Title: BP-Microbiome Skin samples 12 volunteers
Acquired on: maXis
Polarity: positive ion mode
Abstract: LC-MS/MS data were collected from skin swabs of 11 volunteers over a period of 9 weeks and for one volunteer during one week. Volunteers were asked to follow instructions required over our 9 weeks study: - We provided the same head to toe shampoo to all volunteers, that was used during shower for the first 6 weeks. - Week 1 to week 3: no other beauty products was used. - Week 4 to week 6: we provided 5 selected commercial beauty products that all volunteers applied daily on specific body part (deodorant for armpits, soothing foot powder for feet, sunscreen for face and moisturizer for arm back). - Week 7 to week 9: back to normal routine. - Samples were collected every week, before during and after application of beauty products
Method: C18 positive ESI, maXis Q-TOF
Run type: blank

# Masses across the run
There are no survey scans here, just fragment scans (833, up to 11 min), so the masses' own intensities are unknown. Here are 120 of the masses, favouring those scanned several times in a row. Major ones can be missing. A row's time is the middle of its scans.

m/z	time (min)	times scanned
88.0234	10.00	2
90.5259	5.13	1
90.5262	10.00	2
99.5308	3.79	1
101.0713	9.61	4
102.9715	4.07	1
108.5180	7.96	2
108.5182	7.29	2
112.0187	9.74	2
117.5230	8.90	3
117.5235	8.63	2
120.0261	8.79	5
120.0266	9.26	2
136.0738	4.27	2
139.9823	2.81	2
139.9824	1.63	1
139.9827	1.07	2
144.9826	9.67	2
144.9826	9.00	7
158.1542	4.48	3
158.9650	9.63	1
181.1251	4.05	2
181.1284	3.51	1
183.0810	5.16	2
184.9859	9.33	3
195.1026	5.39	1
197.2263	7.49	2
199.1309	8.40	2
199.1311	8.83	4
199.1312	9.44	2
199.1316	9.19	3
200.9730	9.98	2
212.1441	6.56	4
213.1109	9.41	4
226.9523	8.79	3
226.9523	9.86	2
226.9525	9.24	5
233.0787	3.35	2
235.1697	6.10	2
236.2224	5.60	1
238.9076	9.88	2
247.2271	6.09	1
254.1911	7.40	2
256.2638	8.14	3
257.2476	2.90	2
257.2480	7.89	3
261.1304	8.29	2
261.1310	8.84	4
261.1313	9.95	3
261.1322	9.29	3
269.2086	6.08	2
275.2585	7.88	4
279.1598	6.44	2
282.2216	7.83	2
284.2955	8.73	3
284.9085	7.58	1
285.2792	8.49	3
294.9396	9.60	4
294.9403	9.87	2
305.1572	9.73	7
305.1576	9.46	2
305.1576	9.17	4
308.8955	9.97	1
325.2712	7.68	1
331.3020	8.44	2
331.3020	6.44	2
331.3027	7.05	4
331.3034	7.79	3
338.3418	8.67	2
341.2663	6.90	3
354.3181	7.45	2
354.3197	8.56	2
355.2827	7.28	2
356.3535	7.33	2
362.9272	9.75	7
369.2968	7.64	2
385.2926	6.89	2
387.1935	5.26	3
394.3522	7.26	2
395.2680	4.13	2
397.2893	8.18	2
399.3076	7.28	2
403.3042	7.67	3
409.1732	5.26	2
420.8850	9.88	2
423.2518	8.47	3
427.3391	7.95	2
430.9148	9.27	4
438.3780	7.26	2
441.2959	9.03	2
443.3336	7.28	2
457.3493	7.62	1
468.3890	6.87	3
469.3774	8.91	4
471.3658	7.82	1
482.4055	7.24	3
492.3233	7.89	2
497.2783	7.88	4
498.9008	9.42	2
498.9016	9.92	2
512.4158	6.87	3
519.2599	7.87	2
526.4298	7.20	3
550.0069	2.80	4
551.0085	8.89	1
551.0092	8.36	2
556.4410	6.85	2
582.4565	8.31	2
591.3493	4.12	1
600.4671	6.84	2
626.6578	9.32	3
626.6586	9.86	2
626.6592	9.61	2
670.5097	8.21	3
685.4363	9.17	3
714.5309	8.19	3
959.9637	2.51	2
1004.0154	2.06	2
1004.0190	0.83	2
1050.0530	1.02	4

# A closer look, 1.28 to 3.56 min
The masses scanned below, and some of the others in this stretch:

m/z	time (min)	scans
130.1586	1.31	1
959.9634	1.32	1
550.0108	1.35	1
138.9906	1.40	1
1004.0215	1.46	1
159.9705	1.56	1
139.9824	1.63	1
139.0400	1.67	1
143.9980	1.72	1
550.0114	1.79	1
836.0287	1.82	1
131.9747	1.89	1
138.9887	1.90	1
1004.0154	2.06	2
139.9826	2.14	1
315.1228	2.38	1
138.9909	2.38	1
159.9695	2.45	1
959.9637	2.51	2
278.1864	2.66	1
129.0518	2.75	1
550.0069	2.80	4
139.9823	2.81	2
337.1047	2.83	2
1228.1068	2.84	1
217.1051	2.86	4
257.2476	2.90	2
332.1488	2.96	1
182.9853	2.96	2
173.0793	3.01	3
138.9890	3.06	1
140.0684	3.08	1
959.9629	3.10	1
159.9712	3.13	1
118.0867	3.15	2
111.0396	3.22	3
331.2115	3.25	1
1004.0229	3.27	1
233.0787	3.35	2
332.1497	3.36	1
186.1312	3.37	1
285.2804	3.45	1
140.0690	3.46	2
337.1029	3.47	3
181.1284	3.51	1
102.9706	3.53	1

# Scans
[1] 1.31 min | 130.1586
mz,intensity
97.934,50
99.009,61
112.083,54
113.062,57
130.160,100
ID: Tentative composition C8H20N+. Much of the strong signal is not assigned to this ion.

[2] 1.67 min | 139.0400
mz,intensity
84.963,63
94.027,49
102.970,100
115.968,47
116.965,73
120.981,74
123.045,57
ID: Tentative composition C7H7O3+. A better scan would help confirm this. Much of the strong signal is not assigned to this ion.

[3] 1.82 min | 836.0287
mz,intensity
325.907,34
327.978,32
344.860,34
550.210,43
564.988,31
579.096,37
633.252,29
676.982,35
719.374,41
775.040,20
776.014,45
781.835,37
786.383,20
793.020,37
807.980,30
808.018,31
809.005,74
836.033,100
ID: Losses from the precursor: HNCO to 793.020.

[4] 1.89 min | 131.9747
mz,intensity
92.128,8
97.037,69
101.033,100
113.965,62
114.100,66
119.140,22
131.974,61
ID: Losses from the precursor: H2O to 113.965.

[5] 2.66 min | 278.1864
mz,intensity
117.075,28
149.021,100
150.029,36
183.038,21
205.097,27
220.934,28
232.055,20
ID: Tentative composition C15H24N3O2+.

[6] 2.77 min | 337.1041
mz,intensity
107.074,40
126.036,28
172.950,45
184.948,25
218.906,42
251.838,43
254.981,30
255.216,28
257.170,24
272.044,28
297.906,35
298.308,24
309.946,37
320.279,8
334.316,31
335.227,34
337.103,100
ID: Tentative composition C18H18NaO5+. Another ion of the same compound would help confirm this. Much of the strong signal is not assigned to this ion.

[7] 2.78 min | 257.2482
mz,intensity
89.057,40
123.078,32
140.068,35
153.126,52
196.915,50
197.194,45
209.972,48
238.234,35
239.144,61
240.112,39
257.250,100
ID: Tentative composition C16H33O2+. A better scan would help confirm this. Much of the strong signal is not assigned to this ion.

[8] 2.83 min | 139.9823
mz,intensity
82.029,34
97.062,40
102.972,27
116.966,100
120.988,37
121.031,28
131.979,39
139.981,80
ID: Likely inorganic or metal-containing ion. A better scan would help confirm this. Confidence 0.64.

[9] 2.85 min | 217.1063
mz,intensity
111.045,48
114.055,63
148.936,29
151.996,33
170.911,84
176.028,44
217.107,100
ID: Ion formula C10H17O5+; adduct and structure open. A better scan would help confirm this.

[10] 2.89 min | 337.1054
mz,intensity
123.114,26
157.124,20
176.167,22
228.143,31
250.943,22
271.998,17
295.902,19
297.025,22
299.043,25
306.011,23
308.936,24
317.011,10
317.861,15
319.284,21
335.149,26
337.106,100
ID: Tentative composition C18H18NaO5+. Another ion of the same compound would help confirm this. Much of the strong signal is not assigned to this ion.

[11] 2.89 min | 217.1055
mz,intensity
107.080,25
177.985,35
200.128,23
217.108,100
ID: Tentative composition C10H17O5+. A better scan would help confirm this.

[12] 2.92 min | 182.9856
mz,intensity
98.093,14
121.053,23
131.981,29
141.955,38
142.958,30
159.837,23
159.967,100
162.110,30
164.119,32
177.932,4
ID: Likely inorganic or metal-containing ion. A better scan would help confirm this. Confidence 0.74.

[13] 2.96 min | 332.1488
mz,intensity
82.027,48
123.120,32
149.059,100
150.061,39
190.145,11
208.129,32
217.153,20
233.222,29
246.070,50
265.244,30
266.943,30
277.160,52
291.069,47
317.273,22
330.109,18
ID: Tentative composition C18H22NO5+. A better scan would help confirm this. Much of the strong signal is not assigned to this ion.

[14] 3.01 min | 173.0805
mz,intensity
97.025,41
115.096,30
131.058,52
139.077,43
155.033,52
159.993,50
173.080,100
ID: Ion formula C8H13O4+; adduct and structure open. A better scan would help confirm this. Much of the strong signal is not assigned to this ion.

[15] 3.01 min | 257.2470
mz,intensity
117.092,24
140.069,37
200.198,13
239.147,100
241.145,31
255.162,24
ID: Tentative composition C16H33O2+. A better scan would help confirm this. Much of the strong signal is not assigned to this ion.

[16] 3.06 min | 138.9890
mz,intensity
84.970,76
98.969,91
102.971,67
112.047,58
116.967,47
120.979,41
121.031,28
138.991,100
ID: Likely inorganic or metal-containing ion. A better scan would help confirm this. Confidence 0.63.

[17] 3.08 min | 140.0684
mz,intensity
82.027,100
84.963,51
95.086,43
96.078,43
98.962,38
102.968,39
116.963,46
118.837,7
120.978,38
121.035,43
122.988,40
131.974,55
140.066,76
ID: Losses from the precursor: CO2 to 96.078.

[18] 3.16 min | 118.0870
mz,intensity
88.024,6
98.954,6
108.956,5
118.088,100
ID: Tentative composition C5H12NO2+.

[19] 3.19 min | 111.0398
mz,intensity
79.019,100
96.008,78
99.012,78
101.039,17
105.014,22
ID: Unassigned.

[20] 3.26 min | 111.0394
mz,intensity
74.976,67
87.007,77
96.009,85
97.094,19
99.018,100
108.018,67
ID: Unknown.

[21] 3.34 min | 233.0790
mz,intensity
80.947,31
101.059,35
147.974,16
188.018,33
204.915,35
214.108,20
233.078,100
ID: Tentative composition C11H14NaO4+. Another ion of the same compound would help confirm this.

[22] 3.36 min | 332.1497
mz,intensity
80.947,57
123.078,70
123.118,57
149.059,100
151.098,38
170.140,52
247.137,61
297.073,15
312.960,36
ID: Tentative composition C18H22NO5+. A better scan would help confirm this.

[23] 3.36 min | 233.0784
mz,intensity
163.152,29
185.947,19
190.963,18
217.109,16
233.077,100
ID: Tentative composition C11H14NaO4+. Another ion of the same compound would help confirm this.

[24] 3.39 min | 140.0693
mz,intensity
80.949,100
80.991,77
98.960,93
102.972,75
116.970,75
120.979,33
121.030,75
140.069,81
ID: Tentative composition C5H11NNaO2+. Another ion of the same compound would help confirm this.

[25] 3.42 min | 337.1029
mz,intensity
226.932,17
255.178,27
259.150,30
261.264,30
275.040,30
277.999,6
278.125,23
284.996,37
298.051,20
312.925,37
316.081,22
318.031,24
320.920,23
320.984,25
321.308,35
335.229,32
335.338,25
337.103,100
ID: Tentative composition C18H18NaO5+. Another ion of the same compound would help confirm this. Much of the strong signal is not assigned to this ion.

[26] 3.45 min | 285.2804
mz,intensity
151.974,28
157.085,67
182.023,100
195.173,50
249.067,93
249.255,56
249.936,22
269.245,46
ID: Tentative composition C18H37O2+. A better scan would help confirm this. Much of the strong signal is not assigned to this ion.

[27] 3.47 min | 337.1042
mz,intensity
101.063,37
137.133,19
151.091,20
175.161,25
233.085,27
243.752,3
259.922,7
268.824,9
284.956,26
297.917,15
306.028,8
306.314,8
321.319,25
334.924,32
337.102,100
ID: Tentative composition C18H18NaO5+. Another ion of the same compound would help confirm this.

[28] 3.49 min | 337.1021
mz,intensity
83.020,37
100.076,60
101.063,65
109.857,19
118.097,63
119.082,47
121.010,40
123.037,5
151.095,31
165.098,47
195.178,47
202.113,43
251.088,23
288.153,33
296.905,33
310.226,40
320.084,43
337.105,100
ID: Tentative composition C18H18NaO5+. Another ion of the same compound would help confirm this. Much of the strong signal is not assigned to this ion.

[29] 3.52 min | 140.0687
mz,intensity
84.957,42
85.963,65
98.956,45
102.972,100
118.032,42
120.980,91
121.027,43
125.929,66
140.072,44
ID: Tentative composition C5H11NNaO2+. Another ion of the same compound would help confirm this. Much of the strong signal is not assigned to this ion.

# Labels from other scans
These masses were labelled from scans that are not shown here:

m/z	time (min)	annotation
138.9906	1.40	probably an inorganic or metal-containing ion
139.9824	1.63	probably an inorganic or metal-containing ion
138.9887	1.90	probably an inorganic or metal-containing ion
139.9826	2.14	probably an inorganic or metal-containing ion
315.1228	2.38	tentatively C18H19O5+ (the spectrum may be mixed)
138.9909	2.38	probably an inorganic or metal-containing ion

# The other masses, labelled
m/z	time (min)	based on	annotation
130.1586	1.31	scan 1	tentatively C8H20N+ (the spectrum may be mixed)
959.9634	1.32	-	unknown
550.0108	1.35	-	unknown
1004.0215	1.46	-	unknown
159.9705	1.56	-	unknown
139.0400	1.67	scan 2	tentatively C7H7O3+ (the spectrum may be mixed)
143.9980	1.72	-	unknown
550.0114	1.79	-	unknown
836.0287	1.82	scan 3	unknown
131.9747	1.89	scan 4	unknown
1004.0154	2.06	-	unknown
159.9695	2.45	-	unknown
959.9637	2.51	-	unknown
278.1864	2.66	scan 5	tentatively C15H24N3O2+
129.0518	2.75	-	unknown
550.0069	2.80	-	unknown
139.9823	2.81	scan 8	probably an inorganic or metal-containing ion
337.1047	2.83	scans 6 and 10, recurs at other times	tentatively C18H18NaO5+ (the spectrum may be mixed) (perhaps background, or a peak's tail)
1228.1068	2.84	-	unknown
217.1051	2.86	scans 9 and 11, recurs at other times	probably C10H17O5+ (perhaps background, or a peak's tail)
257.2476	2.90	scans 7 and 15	tentatively C16H33O2+ (the spectrum may be mixed)
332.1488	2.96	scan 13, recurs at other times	tentatively C18H22NO5+ (the spectrum may be mixed) (perhaps background, or a peak's tail)
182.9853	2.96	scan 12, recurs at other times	probably an inorganic or metal-containing ion (perhaps background, or a peak's tail)
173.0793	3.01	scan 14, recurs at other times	probably C8H13O4+ (the spectrum may be mixed) (perhaps background, or a peak's tail)
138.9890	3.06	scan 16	probably an inorganic or metal-containing ion
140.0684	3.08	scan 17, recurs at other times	unknown (perhaps background, or a peak's tail)
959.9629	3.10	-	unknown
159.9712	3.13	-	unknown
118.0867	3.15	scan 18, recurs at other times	tentatively C5H12NO2+ (perhaps background, or a peak's tail)
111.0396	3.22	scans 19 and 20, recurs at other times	unknown (perhaps background, or a peak's tail)
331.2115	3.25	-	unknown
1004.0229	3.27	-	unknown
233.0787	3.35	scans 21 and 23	tentatively C11H14NaO4+
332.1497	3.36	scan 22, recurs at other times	tentatively C18H22NO5+ (perhaps background, or a peak's tail)
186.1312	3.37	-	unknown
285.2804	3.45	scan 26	tentatively C18H37O2+ (the spectrum may be mixed)
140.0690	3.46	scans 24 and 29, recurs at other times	tentatively C5H11NNaO2+ (perhaps background, or a peak's tail)
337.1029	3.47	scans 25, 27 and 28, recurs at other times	tentatively C18H18NaO5+ (the spectrum may be mixed) (perhaps background, or a peak's tail)
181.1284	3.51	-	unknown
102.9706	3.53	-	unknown